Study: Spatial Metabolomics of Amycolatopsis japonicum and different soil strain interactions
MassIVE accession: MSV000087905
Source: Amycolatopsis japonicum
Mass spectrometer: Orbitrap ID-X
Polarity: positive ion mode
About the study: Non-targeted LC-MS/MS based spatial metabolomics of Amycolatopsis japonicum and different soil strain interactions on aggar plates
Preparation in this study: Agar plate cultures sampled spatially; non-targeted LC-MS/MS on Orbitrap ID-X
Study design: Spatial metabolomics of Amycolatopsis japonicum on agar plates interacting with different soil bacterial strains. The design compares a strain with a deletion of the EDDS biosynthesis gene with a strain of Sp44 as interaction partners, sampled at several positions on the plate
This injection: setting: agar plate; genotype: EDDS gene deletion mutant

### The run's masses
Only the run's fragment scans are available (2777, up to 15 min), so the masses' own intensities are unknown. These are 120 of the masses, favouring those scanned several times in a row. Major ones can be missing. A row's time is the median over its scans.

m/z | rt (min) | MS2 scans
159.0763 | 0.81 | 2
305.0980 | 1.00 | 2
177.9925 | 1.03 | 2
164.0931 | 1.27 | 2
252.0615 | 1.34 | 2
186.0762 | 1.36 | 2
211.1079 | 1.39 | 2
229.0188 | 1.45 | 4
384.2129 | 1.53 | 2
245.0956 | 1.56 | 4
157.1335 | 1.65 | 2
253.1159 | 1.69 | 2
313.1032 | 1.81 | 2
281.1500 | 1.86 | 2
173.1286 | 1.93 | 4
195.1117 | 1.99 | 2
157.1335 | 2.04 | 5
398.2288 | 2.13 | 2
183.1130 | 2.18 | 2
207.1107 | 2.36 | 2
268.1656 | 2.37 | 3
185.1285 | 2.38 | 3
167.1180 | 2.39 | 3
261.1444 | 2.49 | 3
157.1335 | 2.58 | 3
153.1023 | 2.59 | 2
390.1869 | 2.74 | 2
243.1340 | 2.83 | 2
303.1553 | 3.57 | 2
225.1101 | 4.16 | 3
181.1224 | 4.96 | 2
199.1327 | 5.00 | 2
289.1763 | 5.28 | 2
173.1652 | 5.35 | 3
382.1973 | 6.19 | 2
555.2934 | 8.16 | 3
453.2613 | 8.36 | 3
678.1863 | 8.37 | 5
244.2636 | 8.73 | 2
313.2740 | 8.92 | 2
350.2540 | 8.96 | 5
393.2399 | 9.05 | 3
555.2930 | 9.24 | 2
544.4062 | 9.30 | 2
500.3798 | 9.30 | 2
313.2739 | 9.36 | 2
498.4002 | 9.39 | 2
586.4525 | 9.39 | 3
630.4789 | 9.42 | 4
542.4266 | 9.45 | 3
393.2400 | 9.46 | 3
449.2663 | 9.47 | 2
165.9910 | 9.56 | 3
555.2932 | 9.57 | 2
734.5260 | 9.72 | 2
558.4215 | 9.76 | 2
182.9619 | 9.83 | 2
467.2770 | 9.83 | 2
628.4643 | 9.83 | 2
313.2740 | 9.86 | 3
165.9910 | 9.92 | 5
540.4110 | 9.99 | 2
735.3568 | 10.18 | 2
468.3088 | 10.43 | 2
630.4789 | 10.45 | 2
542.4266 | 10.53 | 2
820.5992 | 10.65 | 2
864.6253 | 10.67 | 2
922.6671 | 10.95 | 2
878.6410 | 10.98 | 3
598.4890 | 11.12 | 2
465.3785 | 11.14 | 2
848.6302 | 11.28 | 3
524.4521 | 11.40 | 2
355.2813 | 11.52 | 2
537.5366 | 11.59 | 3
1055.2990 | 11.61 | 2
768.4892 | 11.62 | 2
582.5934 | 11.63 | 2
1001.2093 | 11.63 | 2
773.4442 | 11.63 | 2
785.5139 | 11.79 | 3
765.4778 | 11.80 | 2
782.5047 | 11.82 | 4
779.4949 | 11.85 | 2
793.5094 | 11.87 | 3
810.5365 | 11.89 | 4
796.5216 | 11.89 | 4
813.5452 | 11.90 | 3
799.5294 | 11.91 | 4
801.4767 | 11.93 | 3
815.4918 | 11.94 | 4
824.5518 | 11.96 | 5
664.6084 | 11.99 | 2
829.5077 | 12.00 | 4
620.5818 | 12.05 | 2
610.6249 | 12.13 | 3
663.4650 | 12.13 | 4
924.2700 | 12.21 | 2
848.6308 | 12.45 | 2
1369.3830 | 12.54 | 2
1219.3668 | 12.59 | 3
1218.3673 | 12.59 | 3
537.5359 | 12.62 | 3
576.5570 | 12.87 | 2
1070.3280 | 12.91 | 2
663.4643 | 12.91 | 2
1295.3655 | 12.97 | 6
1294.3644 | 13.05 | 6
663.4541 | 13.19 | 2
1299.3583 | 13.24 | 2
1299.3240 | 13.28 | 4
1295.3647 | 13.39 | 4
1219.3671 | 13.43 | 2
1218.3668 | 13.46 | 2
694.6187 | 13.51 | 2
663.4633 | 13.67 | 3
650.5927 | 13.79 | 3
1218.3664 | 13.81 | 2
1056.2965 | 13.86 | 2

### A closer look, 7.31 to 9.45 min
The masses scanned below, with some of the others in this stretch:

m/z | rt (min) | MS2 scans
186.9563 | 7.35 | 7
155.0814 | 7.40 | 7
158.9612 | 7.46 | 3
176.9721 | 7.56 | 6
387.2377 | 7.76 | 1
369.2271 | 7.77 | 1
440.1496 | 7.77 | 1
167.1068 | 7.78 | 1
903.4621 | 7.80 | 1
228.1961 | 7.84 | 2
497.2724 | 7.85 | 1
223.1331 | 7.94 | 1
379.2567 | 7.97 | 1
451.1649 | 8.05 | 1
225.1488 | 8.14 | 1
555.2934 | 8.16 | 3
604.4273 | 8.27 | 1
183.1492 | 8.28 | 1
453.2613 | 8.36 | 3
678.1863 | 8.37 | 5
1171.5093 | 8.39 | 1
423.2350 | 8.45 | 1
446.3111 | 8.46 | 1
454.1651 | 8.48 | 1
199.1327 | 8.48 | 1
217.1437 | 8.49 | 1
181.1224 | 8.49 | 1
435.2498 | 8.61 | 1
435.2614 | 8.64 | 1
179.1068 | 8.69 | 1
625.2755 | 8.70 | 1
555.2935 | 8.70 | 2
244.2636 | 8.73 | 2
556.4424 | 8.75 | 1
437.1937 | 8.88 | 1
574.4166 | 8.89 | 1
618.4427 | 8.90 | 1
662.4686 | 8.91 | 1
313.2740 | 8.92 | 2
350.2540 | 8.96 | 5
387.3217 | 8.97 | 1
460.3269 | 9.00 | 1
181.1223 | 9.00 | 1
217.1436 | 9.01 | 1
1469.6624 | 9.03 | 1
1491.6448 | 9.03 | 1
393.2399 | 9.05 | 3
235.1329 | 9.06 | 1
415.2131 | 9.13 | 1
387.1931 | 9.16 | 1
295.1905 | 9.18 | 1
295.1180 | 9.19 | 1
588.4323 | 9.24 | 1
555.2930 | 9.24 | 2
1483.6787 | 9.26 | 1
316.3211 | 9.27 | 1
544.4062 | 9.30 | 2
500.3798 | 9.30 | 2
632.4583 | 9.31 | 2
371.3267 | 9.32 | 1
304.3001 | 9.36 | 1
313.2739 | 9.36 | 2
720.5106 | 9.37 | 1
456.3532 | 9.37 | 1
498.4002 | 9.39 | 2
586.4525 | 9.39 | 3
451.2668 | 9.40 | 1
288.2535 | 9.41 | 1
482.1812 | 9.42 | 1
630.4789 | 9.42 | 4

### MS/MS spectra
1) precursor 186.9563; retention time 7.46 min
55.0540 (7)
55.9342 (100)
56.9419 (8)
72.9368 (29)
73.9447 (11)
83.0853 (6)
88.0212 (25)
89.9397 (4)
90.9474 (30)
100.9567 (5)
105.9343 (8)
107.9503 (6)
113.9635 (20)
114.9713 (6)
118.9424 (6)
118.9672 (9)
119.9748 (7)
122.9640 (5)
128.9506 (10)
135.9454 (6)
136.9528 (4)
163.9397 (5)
Reads as inorganic or metal-containing ion. (p = 0.80)

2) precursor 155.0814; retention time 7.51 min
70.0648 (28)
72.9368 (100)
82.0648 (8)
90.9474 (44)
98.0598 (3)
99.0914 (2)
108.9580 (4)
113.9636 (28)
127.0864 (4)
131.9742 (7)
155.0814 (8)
Assigned ions: 82.0648 C5H8N+, 70.0648 C4H8N+. Ion formula probably C7H11N2O2+. Much of the strong signal is not assigned to this ion.

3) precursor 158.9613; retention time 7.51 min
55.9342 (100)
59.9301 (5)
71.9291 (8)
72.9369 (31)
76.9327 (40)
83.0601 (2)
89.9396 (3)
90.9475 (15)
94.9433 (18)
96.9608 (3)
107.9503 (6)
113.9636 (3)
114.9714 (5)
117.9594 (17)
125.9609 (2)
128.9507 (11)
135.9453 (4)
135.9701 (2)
Reads as salt cluster ion. (p = 0.80)

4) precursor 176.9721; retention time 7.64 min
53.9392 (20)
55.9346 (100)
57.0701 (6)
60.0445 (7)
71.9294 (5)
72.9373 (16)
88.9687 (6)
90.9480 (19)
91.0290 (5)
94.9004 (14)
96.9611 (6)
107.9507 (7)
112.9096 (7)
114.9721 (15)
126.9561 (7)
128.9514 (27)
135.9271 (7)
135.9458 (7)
Reads as inorganic or metal-containing ion. (p = 0.80)

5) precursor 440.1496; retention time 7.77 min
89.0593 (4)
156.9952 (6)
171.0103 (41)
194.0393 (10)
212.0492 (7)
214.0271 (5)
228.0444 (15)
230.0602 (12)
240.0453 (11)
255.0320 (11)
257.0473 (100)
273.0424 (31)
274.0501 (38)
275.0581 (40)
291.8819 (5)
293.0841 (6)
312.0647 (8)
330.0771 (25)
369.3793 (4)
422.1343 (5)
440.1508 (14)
Formula candidates: C19H26N3O7S+, score 0.10.

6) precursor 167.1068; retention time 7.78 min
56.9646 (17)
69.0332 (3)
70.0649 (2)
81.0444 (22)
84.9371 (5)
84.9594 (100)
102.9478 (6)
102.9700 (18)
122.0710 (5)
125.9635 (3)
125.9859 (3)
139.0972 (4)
Ion formula probably C10H15O2+. Much of the strong signal is not assigned to this ion.

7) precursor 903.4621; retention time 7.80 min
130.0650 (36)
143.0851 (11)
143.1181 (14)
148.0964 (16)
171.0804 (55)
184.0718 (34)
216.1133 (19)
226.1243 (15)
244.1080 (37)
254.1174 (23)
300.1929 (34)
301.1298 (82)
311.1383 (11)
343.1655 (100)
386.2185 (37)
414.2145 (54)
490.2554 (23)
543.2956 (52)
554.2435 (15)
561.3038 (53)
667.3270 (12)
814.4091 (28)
Fragments with one fitting formula: 148.0964 C6H14NO3+, 143.1181 C7H15N2O+, 143.0851 C11H11+, 130.0650 C9H8N+.

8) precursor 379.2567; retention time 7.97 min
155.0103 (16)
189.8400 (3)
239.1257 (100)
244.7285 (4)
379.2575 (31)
Ion formula probably C19H36N2NaO4+. This ion alone may not settle the call. (p = 0.70)

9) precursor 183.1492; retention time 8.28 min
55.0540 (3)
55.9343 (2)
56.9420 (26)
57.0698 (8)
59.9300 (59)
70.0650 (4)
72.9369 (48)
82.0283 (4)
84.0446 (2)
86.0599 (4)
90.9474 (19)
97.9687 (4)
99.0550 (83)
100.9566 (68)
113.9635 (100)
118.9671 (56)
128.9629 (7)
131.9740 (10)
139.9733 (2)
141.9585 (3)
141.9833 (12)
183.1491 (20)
Peaks explained: 99.0550 C4H7N2O+, 70.0650 C4H8N+, 57.0698 C4H9+. Ion formula probably C10H19N2O+. Much of the strong signal is not assigned to this ion.

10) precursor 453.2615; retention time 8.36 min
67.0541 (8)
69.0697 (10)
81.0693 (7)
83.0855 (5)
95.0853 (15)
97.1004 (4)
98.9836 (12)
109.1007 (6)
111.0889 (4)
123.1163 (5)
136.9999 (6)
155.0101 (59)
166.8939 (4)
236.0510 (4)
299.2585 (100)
Assigned ions: 299.2585 C18H35O3+, 155.0101 C3H8O5P+, 98.9836 H4O4P+, 95.0853 C7H11+. Ion formula probably C21H42O8P+. (p = 0.70) Class: Glycerophospholipids.

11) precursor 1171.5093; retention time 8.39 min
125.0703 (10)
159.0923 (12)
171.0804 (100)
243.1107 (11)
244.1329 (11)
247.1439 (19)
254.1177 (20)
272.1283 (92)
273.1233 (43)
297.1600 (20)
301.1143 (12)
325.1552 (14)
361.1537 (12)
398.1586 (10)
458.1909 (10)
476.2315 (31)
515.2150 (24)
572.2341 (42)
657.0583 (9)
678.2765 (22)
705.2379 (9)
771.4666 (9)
Peaks explained: 297.1600 C18H21N2O2+, 273.1233 C15H17N2O3+, 272.1283 C16H18NO3+, 254.1177 C16H16NO2+, 247.1439 C14H19N2O2+, 171.0804 C12H11O+. Tentatively CC=Cc1ccccc1C=CC(=O)NC(C(=O)NC(C)C(=O)NC(CC(=O)O)C(=O)NCC(=O)NC(C(=O)N1CCCC1C(=O)NC(C(=O)NC(Cc1c[nH]c2ccccc12)C(N)=O)C(O)c1ccc(OC)cc1)C(O)c1ccccc1)C(C)O or a related isomer (C60H70N10O15, [M+H]+). (p = 0.51).
Candidates for C60H70N10O15 [M+H]+, with the chance of each: CC=Cc1ccccc1C=CC(=O)NC(C(=O)NC(C)C(=O)NC(CC(=O)O)C(=O)NCC(=O)NC(C(=O)N1CCCC1C(=O)NC(C(=O)NC(Cc1c[nH]c2ccccc12)C(N)=O)C(O)c1ccc(OC)cc1)C(O)c1ccccc1)C(C)O 0.38 | none of these 0.62

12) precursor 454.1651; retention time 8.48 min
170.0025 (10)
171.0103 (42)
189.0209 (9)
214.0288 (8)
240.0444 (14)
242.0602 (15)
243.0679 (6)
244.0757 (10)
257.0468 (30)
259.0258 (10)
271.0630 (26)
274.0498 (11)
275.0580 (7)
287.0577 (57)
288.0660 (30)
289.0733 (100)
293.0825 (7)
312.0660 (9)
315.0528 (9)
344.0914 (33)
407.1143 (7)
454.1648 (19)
Reads as iron adduct ion (FeC18H37NO6Cl+). (p = 0.72)

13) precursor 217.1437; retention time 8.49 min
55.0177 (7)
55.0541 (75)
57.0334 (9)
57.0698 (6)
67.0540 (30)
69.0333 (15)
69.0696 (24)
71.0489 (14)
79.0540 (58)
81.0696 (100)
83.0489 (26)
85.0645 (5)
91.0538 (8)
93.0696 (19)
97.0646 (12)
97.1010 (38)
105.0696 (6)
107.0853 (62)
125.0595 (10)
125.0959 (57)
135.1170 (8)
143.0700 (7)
Peaks explained: 107.0853 C8H11+, 81.0696 C6H9+, 55.0541 C4H7+. A weak lead: MG 8:0;O, C11H22O5, [M+H-H2O]+. (p = 0.90)

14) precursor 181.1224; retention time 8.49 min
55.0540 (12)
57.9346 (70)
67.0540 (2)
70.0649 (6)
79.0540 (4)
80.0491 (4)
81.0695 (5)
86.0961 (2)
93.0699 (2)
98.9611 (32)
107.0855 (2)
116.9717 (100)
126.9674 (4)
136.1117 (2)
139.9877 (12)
Ion formula probably C11H17O2+. This scan alone may not settle the call. Much of the strong signal is not assigned to this ion.

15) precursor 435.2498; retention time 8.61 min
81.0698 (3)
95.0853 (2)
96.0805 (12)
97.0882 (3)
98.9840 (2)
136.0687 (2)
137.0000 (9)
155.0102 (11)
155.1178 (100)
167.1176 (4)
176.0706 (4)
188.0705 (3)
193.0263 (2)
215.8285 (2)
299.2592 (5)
Fragments with one fitting formula: 155.1178 C8H15N2O+, 96.0805 C6H10N+.

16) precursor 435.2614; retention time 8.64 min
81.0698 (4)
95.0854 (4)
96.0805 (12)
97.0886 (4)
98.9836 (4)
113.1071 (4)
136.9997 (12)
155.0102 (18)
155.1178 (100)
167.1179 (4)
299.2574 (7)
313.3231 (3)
Fragments with one fitting formula: 155.1178 C8H15N2O+, 96.0805 C6H10N+. Formula candidates: C20H40N2O6P+, score 0.47.

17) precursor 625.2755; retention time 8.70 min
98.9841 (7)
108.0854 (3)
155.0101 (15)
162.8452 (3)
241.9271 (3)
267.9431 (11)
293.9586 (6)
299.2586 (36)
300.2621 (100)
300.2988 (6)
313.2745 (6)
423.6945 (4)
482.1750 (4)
Assigned product ions: 299.2586 C18H35O3+, 155.0101 C3H8O5P+, 98.9841 H4O4P+. Ion formula probably C24H51O14P2+. Much of the strong signal is not assigned to this ion.

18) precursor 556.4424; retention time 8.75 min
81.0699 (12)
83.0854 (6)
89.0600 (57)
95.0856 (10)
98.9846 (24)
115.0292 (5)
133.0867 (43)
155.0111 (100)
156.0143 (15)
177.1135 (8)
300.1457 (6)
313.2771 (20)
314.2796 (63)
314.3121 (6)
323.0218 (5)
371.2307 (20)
The ion is C28H62NO9+. This scan alone may not settle the call. Much of the strong signal is not assigned to this ion.

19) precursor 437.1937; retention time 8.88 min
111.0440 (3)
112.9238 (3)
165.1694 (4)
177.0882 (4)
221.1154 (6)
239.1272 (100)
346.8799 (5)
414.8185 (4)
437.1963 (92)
Formula candidates: C24H30NaO6+, score 0.09.

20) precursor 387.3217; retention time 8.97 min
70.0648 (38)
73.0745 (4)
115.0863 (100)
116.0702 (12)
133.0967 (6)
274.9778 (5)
Fragments: 133.0967 C5H13N2O2+, 116.0702 C5H10NO2+, 115.0863 C5H11N2O+, 70.0648 C4H8N+. Tentatively 3-hydroxyhexadecanoyl ornithine, CCCCCCCCCCCCCC(O)CC(=O)NC(CCCN)C(=O)O or a related isomer (C21H42N2O4, [M+H]+). (p = 0.56) Class: Carboxylic acids and derivatives.

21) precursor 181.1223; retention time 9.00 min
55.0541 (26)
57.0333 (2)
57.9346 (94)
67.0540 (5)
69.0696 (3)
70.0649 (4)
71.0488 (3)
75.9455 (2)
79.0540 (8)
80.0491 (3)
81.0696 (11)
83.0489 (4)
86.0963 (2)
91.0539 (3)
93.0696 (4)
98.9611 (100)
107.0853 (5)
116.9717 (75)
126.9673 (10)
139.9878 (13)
Ion formula probably C11H17O2+. This scan alone may not settle the call. Much of the strong signal is not assigned to this ion.

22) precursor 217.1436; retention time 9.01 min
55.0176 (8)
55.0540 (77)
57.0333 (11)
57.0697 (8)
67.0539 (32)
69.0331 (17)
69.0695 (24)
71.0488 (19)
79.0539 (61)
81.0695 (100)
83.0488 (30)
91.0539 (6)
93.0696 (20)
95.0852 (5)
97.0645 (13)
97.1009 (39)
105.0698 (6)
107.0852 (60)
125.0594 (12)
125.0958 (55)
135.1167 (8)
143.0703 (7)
Fragment formulas: 107.0852 C8H11+, 81.0695 C6H9+, 79.0539 C6H7+, 55.0540 C4H7+. A weak lead: MG 8:0;O, C11H22O5, [M+H-H2O]+. (p = 0.89)

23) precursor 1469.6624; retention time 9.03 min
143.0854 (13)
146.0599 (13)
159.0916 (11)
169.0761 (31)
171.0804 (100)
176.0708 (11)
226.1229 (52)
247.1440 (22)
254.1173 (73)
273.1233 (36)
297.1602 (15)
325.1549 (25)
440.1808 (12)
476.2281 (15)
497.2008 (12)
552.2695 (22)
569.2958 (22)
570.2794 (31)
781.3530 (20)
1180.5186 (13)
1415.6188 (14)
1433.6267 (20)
Fragments: 254.1173 C16H16NO2+, 226.1229 C15H16NO+, 171.0804 C12H11O+. Tentatively Skyllamycin B, CC=Cc1ccccc1C=CC(=O)NC1C(=O)NC(C)C(=O)NC(CC(=O)O)C(=O)NCC(=O)NC(C(O)c2ccccc2)C(=O)N2CCCC2C(=O)NC(C(O)c2ccc(OC)cc2)C(=O)NC(Cc2c[nH]c3ccccc23)C(=O)NC(O)C(=O)NC(CC(C)C)C(=O)NC(C(O)C(C)C)C(=O)OC1C or a related isomer (C74H92N12O20, [M+H]+). (p = 0.52).
Candidates for C74H92N12O20 [M+H]+, with the chance of each: Skyllamycin B, CC=Cc1ccccc1C=CC(=O)NC1C(=O)NC(C)C(=O)NC(CC(=O)O)C(=O)NCC(=O)NC(C(O)c2ccccc2)C(=O)N2CCCC2C(=O)NC(C(O)c2ccc(OC)cc2)C(=O)NC(Cc2c[nH]c3ccccc23)C(=O)NC(O)C(=O)NC(CC(C)C)C(=O)NC(C(O)C(C)C)C(=O)OC1C 0.35 | none of these 0.65

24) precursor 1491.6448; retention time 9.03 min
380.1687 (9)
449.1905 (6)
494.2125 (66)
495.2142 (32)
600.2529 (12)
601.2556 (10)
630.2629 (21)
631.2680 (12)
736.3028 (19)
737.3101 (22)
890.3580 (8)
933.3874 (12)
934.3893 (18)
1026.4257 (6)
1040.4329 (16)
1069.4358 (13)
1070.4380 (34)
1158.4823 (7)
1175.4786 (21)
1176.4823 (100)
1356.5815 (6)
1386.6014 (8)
Appears at about the same time as scan 23, and together they fit one molecule, C74H92N12O20, as [M+H]+ there and [M+Na]+ here. Tentatively Skyllamycin B, CC=Cc1ccccc1C=CC(=O)NC1C(=O)NC(C)C(=O)NC(CC(=O)O)C(=O)NCC(=O)NC(C(O)c2ccccc2)C(=O)N2CCCC2C(=O)NC(C(O)c2ccc(OC)cc2)C(=O)NC(Cc2c[nH]c3ccccc23)C(=O)NC(O)C(=O)NC(CC(C)C)C(=O)NC(C(O)C(C)C)C(=O)OC1C or a related isomer (C74H92N12O20, [M+Na]+). This ion alone may not settle the call. (p = 0.51)

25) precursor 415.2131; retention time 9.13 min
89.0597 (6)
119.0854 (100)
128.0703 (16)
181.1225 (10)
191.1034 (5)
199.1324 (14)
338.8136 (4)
Fragments with one fitting formula: 128.0703 C6H10NO2+, 119.0854 C9H11+, 89.0597 C4H9O2+.

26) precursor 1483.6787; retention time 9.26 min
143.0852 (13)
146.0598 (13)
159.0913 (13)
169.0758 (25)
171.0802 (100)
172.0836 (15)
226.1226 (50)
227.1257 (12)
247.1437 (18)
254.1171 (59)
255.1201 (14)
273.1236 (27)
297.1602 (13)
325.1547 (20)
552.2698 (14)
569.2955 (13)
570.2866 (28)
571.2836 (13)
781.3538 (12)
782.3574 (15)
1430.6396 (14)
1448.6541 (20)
Fragment formulas: 254.1171 C16H16NO2+, 226.1226 C15H16NO+, 171.0802 C12H11O+. Tentatively CC=Cc1ccccc1C=CC(=O)NC1C(=O)NC(C)C(=O)NC(C(C)C(=O)O)C(=O)NCC(=O)NC(C(O)c2ccccc2)C(=O)N2CCCC2C(=O)NC(C(O)c2ccc(OC)cc2)C(=O)NC(Cc2c[nH]c3ccccc23)C(=O)NC(O)C(=O)NC(CC(C)C)C(=O)NC(C(O)C(C)C)C(=O)OC1C or a related isomer (C75H94N12O20, [M+H]+). (p = 0.53).
Candidates for C75H94N12O20 [M+H]+, with the chance of each: CC=Cc1ccccc1C=CC(=O)NC1C(=O)NC(C)C(=O)NC(C(C)C(=O)O)C(=O)NCC(=O)NC(C(O)c2ccccc2)C(=O)N2CCCC2C(=O)NC(C(O)c2ccc(OC)cc2)C(=O)NC(Cc2c[nH]c3ccccc23)C(=O)NC(O)C(=O)NC(CC(C)C)C(=O)NC(C(O)C(C)C)C(=O)OC1C 0.23 | none of these 0.77

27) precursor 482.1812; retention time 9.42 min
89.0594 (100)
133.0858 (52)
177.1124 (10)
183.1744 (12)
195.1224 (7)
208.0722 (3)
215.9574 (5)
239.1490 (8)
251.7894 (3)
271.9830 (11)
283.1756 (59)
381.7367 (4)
Fragments with one fitting formula: 133.0858 C6H13O3+, 89.0594 C4H9O2+.

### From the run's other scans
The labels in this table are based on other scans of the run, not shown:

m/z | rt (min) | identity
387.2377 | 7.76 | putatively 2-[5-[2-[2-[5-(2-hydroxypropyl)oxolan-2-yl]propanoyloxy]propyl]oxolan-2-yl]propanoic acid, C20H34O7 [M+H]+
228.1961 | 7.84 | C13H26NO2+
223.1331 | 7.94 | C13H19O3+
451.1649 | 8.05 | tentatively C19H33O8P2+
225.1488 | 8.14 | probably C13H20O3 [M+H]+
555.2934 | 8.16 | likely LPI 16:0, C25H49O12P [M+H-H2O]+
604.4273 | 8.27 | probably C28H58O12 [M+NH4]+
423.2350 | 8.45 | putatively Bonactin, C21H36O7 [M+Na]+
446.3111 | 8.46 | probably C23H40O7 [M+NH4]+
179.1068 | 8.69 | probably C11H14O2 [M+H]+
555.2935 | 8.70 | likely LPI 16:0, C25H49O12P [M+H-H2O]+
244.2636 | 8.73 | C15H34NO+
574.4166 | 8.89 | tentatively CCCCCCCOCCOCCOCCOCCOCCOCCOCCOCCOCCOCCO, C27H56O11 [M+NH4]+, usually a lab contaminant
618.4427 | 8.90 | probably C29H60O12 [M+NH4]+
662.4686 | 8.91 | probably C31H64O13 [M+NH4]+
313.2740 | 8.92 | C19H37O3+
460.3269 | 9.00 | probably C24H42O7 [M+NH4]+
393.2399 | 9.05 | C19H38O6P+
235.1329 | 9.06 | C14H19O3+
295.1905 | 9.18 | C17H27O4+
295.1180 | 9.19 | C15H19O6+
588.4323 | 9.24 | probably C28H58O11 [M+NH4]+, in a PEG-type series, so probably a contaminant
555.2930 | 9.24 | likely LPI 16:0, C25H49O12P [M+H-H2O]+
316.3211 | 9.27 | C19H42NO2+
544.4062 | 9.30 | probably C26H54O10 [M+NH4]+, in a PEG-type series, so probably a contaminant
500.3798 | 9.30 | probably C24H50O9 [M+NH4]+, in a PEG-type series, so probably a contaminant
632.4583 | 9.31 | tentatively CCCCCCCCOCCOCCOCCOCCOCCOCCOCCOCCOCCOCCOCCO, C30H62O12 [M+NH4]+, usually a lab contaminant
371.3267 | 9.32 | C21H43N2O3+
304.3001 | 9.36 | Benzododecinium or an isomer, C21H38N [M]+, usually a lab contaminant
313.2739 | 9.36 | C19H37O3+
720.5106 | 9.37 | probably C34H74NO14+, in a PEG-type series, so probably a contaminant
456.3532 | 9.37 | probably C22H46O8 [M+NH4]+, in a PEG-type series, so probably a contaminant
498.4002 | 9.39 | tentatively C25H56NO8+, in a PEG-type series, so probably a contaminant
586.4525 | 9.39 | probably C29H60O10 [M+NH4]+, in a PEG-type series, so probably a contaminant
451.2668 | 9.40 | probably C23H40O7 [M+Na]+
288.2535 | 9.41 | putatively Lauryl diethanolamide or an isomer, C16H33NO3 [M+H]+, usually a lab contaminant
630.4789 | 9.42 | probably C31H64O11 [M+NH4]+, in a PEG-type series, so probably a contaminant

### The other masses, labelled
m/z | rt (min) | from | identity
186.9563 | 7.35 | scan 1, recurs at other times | probably an inorganic or metal-containing ion (perhaps background, or a peak's tail)
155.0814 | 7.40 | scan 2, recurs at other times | tentatively C7H11N2O2+ (the spectrum may be mixed) (perhaps background, or a peak's tail)
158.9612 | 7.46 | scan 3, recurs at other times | probably a salt cluster ion (perhaps background, or a peak's tail)
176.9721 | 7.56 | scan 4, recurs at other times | probably an inorganic or metal-containing ion (perhaps background, or a peak's tail)
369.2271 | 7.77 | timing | probably [M+H-H2O]+ of the molecule that gives 387.2377 (C20H34O7)
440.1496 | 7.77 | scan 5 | no label
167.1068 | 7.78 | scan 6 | tentatively C10H15O2+ (the spectrum may be mixed)
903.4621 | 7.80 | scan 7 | no label
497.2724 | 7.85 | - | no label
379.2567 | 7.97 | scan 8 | tentatively C19H36N2NaO4+
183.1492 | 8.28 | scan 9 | tentatively C10H19N2O+ (the spectrum may be mixed)
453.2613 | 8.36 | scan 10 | tentatively C21H42O8P+
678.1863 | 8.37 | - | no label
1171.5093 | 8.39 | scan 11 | tentatively CC=Cc1ccccc1C=CC(=O)NC(C(=O)NC(C)C(=O)NC(CC(=O)O)C(=O)NCC(=O)NC(C(=O)N1CCCC1C(=O)NC(C(=O)NC(Cc1c[nH]c2ccccc12)C(N)=O)C(O)c1ccc(OC)cc1)C(O)c1ccccc1)C(C)O or an isomer, C60H70N10O15 [M+H]+
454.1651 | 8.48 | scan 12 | probably an iron adduct ion
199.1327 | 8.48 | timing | probably [M+H-2H2O]+ of the molecule that gives 217.1437 (tentatively MG 8:0;O)
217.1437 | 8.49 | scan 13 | tentatively MG 8:0;O, C11H22O5 [M+H-H2O]+
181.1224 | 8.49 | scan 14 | tentatively C11H17O2+ (the spectrum may be mixed)
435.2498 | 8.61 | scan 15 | no label
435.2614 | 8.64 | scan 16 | no label
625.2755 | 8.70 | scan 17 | tentatively C24H51O14P2+ (the spectrum may be mixed)
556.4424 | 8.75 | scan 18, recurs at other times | probably C28H62NO9+ (the spectrum may be mixed) (perhaps background, or a peak's tail)
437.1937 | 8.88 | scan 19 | no label
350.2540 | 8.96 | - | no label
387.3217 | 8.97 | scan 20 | tentatively 3-hydroxyhexadecanoyl ornithine or an isomer, C21H42N2O4 [M+H]+
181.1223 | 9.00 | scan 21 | tentatively C11H17O2+ (the spectrum may be mixed)
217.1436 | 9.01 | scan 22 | tentatively MG 8:0;O, C11H22O5 [M+H-H2O]+
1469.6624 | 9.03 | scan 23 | tentatively Skyllamycin B or an isomer, C74H92N12O20 [M+H]+
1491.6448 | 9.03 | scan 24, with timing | probably [M+Na]+ of the molecule that gives 1469.6624 (tentatively Skyllamycin B or an isomer)
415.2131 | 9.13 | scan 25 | no label
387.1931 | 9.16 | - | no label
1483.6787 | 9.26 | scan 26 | tentatively CC=Cc1ccccc1C=CC(=O)NC1C(=O)NC(C)C(=O)NC(C(C)C(=O)O)C(=O)NCC(=O)NC(C(O)c2ccccc2)C(=O)N2CCCC2C(=O)NC(C(O)c2ccc(OC)cc2)C(=O)NC(Cc2c[nH]c3ccccc23)C(=O)NC(O)C(=O)NC(CC(C)C)C(=O)NC(C(O)C(C)C)C(=O)OC1C or an isomer, C75H94N12O20 [M+H]+
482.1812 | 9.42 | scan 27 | no label

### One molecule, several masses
- At 7.76 min, 2 masses probably come from one molecule, putatively 2-[5-[2-[2-[5-(2-hydroxypropyl)oxolan-2-yl]propanoyloxy]propyl]oxolan-2-yl]propanoic acid (C20H34O7): 387.2377 [M+H]+ and 369.2271 [M+H-H2O]+.
- At 8.49 min, 2 masses probably come from one molecule, tentatively MG 8:0;O (C11H22O5): 217.1437 [M+H-H2O]+ and 199.1327 [M+H-2H2O]+.
- At 9.03 min, 2 masses probably come from one molecule, tentatively Skyllamycin B or an isomer (C74H92N12O20): 1469.6624 [M+H]+ and 1491.6448 [M+Na]+.